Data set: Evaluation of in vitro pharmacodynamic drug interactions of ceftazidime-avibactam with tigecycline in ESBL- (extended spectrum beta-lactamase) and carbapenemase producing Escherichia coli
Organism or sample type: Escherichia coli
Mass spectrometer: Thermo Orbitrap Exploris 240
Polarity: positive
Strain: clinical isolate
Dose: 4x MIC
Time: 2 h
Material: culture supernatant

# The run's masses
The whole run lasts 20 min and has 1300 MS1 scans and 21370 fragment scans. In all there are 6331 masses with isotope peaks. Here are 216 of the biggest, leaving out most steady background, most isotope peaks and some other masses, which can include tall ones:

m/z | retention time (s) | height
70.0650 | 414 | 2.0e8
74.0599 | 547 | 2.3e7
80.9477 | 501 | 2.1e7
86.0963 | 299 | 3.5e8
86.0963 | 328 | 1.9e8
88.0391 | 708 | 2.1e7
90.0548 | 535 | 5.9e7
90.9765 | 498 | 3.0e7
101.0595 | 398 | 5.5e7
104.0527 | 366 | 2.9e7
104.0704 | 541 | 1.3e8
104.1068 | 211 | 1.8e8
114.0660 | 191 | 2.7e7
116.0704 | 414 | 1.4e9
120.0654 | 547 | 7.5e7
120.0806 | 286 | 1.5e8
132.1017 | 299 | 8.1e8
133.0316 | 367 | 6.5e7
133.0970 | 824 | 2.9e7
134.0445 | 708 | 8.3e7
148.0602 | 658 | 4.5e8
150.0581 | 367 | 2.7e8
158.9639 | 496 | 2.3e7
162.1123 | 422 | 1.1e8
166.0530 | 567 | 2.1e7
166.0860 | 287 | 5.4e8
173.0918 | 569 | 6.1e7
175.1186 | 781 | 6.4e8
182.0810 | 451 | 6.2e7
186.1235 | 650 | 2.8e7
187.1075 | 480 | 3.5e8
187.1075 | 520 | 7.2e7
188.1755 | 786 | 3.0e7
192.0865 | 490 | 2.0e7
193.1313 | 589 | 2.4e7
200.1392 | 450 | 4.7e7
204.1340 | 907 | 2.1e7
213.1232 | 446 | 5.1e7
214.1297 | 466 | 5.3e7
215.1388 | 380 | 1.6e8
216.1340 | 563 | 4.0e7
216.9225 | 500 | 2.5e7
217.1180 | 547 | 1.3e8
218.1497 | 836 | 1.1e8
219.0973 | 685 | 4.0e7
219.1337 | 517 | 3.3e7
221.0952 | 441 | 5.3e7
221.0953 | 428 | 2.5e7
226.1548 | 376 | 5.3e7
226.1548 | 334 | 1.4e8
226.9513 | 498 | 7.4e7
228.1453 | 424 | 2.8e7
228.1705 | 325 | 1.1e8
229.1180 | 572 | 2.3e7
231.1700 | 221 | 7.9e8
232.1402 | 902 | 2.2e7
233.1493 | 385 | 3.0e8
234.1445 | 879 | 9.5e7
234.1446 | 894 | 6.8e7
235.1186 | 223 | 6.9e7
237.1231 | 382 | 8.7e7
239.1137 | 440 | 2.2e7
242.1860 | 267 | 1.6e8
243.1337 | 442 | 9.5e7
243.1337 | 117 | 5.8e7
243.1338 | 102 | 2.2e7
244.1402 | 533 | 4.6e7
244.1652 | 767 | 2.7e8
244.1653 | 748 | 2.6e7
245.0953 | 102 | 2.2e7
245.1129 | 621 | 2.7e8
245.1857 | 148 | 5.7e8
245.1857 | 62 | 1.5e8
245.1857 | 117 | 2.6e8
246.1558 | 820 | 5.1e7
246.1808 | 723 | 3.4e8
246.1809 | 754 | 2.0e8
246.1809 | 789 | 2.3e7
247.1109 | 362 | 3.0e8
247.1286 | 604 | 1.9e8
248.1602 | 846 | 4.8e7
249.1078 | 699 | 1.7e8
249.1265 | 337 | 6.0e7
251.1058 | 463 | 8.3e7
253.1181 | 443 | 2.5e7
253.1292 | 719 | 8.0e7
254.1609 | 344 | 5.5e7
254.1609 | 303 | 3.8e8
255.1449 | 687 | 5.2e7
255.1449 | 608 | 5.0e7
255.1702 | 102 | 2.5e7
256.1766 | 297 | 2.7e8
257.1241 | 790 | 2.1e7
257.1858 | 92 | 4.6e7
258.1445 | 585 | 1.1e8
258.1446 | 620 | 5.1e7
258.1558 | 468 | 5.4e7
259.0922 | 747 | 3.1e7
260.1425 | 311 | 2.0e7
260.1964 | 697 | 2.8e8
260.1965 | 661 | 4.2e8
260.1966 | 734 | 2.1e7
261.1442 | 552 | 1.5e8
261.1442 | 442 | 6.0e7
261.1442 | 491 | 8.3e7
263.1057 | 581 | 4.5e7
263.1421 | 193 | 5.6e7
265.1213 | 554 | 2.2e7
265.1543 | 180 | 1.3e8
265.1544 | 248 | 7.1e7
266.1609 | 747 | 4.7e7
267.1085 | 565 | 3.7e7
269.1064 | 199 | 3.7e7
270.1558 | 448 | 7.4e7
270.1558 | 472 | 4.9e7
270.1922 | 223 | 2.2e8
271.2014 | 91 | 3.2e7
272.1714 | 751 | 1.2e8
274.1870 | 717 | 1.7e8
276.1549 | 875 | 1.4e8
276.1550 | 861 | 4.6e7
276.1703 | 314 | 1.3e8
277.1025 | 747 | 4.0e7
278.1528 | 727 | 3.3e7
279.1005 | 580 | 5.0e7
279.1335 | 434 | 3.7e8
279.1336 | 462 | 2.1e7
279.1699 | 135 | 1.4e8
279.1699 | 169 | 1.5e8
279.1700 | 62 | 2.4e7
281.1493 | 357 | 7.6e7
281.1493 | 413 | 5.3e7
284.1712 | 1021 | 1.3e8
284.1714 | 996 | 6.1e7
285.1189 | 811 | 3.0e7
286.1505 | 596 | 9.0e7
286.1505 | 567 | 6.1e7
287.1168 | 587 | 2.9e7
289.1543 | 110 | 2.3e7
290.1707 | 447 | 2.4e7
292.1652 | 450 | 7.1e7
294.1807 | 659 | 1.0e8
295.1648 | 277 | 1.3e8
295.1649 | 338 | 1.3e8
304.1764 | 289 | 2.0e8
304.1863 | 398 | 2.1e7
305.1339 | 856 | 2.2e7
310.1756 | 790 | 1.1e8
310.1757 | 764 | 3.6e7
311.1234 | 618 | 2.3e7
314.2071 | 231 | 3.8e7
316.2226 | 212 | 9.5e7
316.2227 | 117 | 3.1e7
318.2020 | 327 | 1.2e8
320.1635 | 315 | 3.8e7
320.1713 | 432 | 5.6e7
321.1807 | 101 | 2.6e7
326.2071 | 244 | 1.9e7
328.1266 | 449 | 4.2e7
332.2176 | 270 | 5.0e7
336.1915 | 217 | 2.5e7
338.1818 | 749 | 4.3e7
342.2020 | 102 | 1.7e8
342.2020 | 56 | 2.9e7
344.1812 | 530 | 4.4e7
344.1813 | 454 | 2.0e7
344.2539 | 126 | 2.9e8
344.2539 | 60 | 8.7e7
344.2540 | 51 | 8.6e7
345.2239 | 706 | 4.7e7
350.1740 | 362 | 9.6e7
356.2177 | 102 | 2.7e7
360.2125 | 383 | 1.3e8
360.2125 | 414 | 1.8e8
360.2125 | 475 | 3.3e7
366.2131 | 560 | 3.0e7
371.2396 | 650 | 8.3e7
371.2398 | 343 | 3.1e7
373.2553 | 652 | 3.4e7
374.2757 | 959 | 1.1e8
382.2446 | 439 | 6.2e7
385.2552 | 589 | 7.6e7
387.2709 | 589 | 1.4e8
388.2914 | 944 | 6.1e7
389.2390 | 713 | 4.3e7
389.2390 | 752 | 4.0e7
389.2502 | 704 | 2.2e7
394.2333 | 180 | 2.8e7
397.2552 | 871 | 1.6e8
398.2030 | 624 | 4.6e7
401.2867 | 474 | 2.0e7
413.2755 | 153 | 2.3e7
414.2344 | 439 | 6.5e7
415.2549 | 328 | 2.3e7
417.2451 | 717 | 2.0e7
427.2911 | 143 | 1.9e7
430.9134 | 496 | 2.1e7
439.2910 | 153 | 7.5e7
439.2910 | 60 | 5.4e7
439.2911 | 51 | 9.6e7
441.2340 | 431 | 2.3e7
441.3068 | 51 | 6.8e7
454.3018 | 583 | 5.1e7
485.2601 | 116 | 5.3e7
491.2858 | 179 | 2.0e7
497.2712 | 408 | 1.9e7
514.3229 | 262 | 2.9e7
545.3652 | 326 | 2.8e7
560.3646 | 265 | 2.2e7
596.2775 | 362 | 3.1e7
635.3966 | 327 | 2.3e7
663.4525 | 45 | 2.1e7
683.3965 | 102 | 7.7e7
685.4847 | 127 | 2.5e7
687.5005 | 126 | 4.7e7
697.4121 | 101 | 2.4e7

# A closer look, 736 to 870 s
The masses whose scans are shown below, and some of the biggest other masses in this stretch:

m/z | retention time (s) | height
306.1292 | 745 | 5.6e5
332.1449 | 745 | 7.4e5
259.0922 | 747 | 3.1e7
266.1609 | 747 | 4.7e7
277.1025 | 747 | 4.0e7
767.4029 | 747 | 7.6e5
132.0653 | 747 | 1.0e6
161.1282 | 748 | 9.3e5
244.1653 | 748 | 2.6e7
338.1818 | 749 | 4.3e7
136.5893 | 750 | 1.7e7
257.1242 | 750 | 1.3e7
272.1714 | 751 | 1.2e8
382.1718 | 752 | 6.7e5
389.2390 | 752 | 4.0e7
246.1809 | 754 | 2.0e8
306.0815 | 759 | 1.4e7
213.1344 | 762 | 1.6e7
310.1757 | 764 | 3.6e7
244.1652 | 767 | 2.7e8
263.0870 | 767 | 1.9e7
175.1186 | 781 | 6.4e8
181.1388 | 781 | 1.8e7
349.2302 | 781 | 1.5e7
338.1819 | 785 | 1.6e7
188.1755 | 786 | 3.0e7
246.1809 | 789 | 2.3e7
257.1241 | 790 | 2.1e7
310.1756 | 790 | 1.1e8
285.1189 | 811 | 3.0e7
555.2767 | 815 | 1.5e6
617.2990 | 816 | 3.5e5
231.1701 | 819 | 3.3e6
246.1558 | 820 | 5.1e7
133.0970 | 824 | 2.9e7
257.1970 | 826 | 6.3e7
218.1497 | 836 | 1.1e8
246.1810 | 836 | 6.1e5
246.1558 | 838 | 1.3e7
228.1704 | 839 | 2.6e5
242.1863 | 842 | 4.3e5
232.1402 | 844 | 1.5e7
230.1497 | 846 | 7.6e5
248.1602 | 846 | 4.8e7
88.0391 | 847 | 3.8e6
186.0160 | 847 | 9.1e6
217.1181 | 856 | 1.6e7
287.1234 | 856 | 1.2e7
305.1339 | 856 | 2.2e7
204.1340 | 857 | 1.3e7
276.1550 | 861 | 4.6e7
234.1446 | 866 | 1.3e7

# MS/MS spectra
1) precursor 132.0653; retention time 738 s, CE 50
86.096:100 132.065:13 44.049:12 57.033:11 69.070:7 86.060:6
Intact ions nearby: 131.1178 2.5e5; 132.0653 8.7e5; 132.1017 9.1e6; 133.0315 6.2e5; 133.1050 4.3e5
Composition C5H10NO3+; not identified further. Much of the strong signal is not assigned to this ion. The spectrum may be mixed.

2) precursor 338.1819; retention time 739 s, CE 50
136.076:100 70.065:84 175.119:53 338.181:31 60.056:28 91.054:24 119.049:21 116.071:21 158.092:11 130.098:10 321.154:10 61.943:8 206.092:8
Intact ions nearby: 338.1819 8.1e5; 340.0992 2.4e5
Likely Kyotorphin, N=C(N)NCCCC(NC(=O)C(N)Cc1ccc(O)cc1)C(=O)O or a close isomer (C15H23N5O4, [M+H]+). Likely class: Carboxylic acids and derivatives.
Peaks: 338.181 C15H24N5O4+ (precursor); 206.092 C10H12N3O2+; 175.119 C6H15N4O2+; 158.092 C6H12N3O2+; 136.076 C8H10NO+; 130.098 C5H12N3O+; 119.049 C8H7O+; 116.071 C5H10NO2+; 91.054 C7H7+; 70.065 C4H8N+

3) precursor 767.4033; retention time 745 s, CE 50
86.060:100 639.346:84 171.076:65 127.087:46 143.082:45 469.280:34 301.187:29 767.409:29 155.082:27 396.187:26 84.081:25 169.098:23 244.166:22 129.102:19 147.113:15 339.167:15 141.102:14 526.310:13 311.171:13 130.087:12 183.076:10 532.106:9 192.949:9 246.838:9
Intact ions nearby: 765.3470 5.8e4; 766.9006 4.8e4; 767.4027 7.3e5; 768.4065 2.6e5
Likely formula C33H54N10O11 ([M+H]+, ion C33H55N10O11+). Likely class: Polypeptides.
Peaks: 767.409 C33H55N10O11+ (precursor); 639.346 C28H47N8O9+; 396.187 C17H26N5O6+; 301.187 C13H25N4O4+; 244.166 C11H22N3O3+; 183.076 C8H11N2O3+; 171.076 C7H11N2O3+; 169.098 C8H13N2O2+; 155.082 C7H11N2O2+; 147.113 C6H15N2O2+; 143.082 C6H11N2O2+; 141.102 C7H13N2O+; 130.087 C6H12NO2+; 129.102 C6H13N2O+; 127.087 C6H11N2O+; 86.060 C4H8NO+; 84.081 C5H10N+

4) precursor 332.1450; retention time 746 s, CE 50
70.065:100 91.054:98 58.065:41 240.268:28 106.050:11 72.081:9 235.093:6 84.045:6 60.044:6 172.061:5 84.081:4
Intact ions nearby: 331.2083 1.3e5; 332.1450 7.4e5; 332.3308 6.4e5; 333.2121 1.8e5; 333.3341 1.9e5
Tentative composition C13H22N3O7+.
Chance of each structure for C13H21N3O7 [M+H]+: Pro-Glu-Ser, O=C(O)CCC(NC(=O)C1CCCN1)C(=O)NC(CO)C(=O)O, p=0.26; none of these, p=0.74
Peaks: 106.050 C3H8NO3+; 91.054 C7H7+; 84.081 C5H10N+; 84.045 C4H6NO+; 72.081 C4H10N+; 70.065 C4H8N+; 60.044 C2H6NO+; 58.065 C3H8N+

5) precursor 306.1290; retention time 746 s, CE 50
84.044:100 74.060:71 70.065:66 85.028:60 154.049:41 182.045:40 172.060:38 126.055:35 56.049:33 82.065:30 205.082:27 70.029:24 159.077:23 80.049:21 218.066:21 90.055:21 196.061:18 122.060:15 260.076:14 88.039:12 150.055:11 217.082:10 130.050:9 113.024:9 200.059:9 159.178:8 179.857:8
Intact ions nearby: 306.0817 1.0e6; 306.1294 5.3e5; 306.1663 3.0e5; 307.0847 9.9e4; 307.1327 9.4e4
Likely formula C11H19N3O7 ([M+H]+, ion C11H20N3O7+).
Peaks: 260.076 C10H14NO7+ loss of CH6N2; 218.066 C8H12NO6+ loss of C3H8N2O; 217.082 C8H13N2O5+ loss of C3H7NO2; 205.082 C7H13N2O5+; 196.061 C9H10NO4+; 182.045 C8H8NO4+; 172.060 C7H10NO4+; 159.077 C6H11N2O3+; 154.049 C7H8NO3+; 150.055 C8H8NO2+; 130.050 C5H8NO3+; 126.055 C6H8NO2+; 122.060 C7H8NO+; 113.024 C5H5O3+; 90.055 C3H8NO2+; 88.039 C3H6NO2+; 85.028 C4H5O2+; 84.044 C4H6NO+; 82.065 C5H8N+; 80.049 C5H6N+; 74.060 C3H8NO+; 70.065 C4H8N+; 70.029 C3H4NO+; 56.049 C3H6N+

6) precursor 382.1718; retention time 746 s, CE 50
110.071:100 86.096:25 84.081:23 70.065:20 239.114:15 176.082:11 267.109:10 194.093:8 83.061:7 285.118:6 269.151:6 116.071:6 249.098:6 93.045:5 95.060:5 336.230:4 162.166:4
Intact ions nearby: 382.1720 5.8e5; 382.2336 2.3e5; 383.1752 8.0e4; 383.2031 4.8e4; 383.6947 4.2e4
Composition C16H24N5O6+; not identified further. Likely class: Carboxylic acids and derivatives.
Peaks: 267.109 C11H15N4O4+; 249.098 C11H13N4O3+; 239.114 C10H15N4O3+; 194.093 C9H12N3O2+; 176.082 C9H10N3O+; 116.071 C5H10NO2+; 110.071 C5H8N3+; 95.060 C5H7N2+; 93.045 C5H5N2+; 86.096 C5H12N+; 84.081 C5H10N+; 83.061 C4H7N2+; 70.065 C4H8N+

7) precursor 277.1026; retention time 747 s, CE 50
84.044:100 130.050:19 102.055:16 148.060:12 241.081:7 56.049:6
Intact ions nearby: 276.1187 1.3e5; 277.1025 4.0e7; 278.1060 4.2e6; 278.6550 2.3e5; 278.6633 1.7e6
Likely formula C10H16N2O7 ([M+H]+, ion C10H17N2O7+). Likely class: Carboxylic acids and derivatives.
Chance of each structure for C10H16N2O7 [M+H]+: Glu-glu, NC(CCC(=O)O)C(=O)NC(CCC(=O)O)C(=O)O, p=0.19; .gamma.-Glutamyl-L-glutamic Acid, NC(CCC(=O)NC(CCC(=O)O)C(=O)O)C(=O)O, p=0.04; none of these, p=0.77
Peaks: 241.081 C10H13N2O5+ loss of 2 H2O; 148.060 C5H10NO4+; 130.050 C5H8NO3+; 102.055 C4H8NO2+; 84.044 C4H6NO+; 56.049 C3H6N+

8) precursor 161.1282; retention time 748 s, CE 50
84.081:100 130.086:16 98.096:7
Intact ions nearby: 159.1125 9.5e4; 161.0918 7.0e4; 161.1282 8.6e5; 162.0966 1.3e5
Composition C7H17N2O2+; not identified further. Likely class: Carboxylic acids and derivatives.
Peaks: 130.086 C6H12NO2+ loss of CH5N; 98.096 C6H12N+ loss of CH5NO2; 84.081 C5H10N+ loss of C2H7NO2

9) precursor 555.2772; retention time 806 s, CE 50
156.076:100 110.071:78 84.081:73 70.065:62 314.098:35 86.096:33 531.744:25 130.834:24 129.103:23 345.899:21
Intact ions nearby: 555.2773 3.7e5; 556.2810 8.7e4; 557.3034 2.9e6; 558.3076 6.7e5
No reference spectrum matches. No formula scored well. Low-mass fragments fit 156.076 C6H10N3O2+, 129.103 C6H13N2O+, 110.071 C5H8N3+, 86.096 C5H12N+, 84.081 C5H10N+, 70.065 C4H8N+.

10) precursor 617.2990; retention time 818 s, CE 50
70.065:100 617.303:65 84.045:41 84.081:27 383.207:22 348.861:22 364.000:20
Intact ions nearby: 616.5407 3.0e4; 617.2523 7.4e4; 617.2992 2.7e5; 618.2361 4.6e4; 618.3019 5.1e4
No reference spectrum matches. No formula scored well. Low-mass fragments fit 84.081 C5H10N+, 84.045 C4H6NO+, 70.065 C4H8N+.

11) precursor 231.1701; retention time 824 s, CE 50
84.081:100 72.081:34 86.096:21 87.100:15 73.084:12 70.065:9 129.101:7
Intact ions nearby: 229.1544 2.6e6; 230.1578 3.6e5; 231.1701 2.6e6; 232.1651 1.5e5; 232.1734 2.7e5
Likely formula C11H22N2O3 ([M+H]+, ion C11H23N2O3+). Likely class: Carboxylic acids and derivatives.
Peaks: 86.096 C5H12N+; 84.081 C5H10N+; 72.081 C4H10N+; 70.065 C4H8N+

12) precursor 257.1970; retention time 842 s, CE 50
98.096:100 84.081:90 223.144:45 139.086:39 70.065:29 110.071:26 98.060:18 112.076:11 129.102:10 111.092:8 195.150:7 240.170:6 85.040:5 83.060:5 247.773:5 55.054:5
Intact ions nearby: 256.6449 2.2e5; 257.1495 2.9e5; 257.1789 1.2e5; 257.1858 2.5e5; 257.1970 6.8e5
Composition C12H25N4O2+; not identified further. Likely class: Carboxylic acids and derivatives.
Peaks: 240.170 C12H22N3O2+ loss of NH3; 195.150 C11H19N2O+ loss of CH6N2O; 139.086 C7H11N2O+; 129.102 C6H13N2O+; 112.076 C6H10NO+; 111.092 C6H11N2+; 110.071 C5H8N3+; 98.096 C6H12N+; 98.060 C5H8NO+; 85.040 C3H5N2O+; 84.081 C5H10N+; 83.060 C4H7N2+; 70.065 C4H8N+; 55.054 C4H7+

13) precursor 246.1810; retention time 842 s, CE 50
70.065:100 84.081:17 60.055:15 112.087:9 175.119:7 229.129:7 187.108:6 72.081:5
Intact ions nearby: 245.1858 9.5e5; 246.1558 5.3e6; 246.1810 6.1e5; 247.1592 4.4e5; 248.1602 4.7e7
Composition C11H24N3O3+; not identified further. Likely class: Carboxylic acids and derivatives.
Peaks: 187.108 C8H15N2O3+ loss of C3H9N; 112.087 C5H10N3+; 84.081 C5H10N+; 72.081 C4H10N+; 70.065 C4H8N+

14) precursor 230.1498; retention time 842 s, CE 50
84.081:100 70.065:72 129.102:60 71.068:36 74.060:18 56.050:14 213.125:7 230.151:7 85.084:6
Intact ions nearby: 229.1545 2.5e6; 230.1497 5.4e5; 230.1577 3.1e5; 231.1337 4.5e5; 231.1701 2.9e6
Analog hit: Lysylvaline | CC(C)C(NC(=O)C(N)CCCCN)C(=O)O | [M+H]+ | delta -16.0313 | -CH4. Likely C10H19N3O3, observed as [M+H]+. The scaffold is a hypothesis.
Peaks: 230.151 C10H20N3O3+ (precursor); 129.102 C6H13N2O+; 84.081 C5H10N+; 74.060 C3H8NO+; 70.065 C4H8N+; 56.050 C3H6N+

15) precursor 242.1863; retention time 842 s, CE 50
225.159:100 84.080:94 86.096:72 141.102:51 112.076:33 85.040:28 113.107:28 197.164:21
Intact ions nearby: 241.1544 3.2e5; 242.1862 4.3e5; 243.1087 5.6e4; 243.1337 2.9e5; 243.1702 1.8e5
Likely formula C12H23N3O2 ([M+H]+, ion C12H24N3O2+).
Chance of each structure for C12H23N3O2 [M+H]+: 3-(4-aminobutyl)-6-(2-methylpropyl)piperazine-2,5-dione, CC(C)CC1NC(=O)C(CCCCN)NC1=O, p=0.34; 3-(4-aminobutyl)-6-[(2S)-butan-2-yl]piperazine-2,5-dione, CCC(C)C1NC(=O)C(CCCCN)NC1=O (in silico), p=0.12; none of these, p=0.54
Peaks: 225.159 C12H21N2O2+ loss of NH3; 197.164 C11H21N2O+ loss of CH3NO; 141.102 C7H13N2O+; 113.107 C6H13N2+; 112.076 C6H10NO+; 86.096 C5H12N+; 85.040 C3H5N2O+; 84.080 C5H10N+

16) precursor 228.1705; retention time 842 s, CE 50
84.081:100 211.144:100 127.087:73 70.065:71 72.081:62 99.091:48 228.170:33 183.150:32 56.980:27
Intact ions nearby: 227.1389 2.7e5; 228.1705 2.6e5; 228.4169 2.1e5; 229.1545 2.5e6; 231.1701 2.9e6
Composition C11H22N3O2+; not identified further.
Peaks: 228.170 C11H22N3O2+ (precursor); 211.144 C11H19N2O2+ loss of NH3; 127.087 C6H11N2O+; 99.091 C5H11N2+; 84.081 C5H10N+; 72.081 C4H10N+; 70.065 C4H8N+

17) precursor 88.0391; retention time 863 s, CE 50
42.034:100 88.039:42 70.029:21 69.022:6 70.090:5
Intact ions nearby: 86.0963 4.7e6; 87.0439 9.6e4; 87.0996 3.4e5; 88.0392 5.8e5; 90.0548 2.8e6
Composition C3H6NO2+; not identified further. Possibly formed in the source.
Peaks: 88.039 C3H6NO2+ (precursor); 70.029 C3H4NO+ loss of H2O; 42.034 C2H4N+ loss of CH2O2

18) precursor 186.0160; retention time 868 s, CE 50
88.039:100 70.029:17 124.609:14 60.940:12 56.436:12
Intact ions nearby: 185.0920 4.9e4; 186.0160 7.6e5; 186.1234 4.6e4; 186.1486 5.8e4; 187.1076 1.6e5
Tentatively O-phosphoserine, NC(COP(=O)(O)O)C(=O)O (C3H8NO6P, [M+H]+).
Chance of each structure for C3H8NO6P [M+H]+: O-phosphoserine, NC(COP(=O)(O)O)C(=O)O, p=0.68; none of these, p=0.32
Peaks: 88.039 C3H6NO2+ loss of H3PO4; 70.029 C3H4NO+

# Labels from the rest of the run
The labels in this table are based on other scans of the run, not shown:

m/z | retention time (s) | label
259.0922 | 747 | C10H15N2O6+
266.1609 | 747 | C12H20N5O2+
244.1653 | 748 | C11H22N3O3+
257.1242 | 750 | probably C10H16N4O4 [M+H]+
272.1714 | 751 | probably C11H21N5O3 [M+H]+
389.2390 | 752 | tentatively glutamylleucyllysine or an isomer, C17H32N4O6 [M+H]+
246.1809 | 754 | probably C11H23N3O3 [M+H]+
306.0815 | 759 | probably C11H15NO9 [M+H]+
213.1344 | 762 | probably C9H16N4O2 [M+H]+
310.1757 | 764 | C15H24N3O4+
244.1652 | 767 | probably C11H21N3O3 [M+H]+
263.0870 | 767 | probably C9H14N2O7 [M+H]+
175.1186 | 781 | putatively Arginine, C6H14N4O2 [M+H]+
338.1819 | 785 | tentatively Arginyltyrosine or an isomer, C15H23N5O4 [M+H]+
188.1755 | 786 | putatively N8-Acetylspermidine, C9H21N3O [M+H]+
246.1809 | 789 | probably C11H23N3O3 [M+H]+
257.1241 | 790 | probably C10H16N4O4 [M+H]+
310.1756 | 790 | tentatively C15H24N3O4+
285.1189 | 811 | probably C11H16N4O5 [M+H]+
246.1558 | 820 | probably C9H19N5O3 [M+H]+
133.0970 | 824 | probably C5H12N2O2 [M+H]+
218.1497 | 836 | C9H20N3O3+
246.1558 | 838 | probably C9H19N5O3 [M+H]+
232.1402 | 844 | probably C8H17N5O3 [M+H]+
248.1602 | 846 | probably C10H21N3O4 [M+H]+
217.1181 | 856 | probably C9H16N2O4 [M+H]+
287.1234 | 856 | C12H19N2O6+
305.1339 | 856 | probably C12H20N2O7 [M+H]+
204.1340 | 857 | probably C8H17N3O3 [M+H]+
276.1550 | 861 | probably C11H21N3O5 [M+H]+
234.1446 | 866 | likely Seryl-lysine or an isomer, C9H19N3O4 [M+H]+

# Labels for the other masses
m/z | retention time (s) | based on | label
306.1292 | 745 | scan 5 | probably C11H19N3O7 [M+H]+
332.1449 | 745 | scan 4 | tentatively C13H22N3O7+
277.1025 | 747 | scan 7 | probably C10H16N2O7 [M+H]+
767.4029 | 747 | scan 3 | probably C33H54N10O11 [M+H]+
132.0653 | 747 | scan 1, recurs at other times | probably C5H10NO3+ (the spectrum may be mixed) (perhaps background, or a peak's tail)
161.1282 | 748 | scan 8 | C7H17N2O2+
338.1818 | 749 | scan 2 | likely Kyotorphin or an isomer, C15H23N5O4 [M+H]+
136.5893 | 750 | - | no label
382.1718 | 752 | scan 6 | C16H24N5O6+
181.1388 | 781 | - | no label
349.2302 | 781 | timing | probably [2M+H]+ of the molecule that gives 175.1186 (putatively Arginine)
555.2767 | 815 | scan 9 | no label
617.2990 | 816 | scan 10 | no label
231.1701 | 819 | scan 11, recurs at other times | probably C11H22N2O3 [M+H]+ (perhaps background, or a peak's tail)
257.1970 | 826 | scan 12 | C12H25N4O2+
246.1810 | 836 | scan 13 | C11H24N3O3+
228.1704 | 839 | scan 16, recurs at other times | C11H22N3O2+ (perhaps background, or a peak's tail)
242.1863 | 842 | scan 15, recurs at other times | probably C12H23N3O2 [M+H]+ (perhaps background, or a peak's tail)
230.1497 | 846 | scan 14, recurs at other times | probably C10H19N3O3 [M+H]+ (perhaps background, or a peak's tail)
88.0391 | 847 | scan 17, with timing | C3H6NO2+, probably an in-source fragment of the molecule that gives 186.0160 (tentatively O-phosphoserine)
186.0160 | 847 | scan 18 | tentatively O-phosphoserine, C3H8NO6P [M+H]+

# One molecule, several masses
- At 781 s, 2 masses probably come from one molecule, putatively Arginine (C6H14N4O2): 175.1186 [M+H]+ and 349.2302 [2M+H]+.
- At 847 s, 2 masses probably come from one molecule, tentatively O-phosphoserine (C3H8NO6P): 186.0160 [M+H]+ and 88.0391 fragment.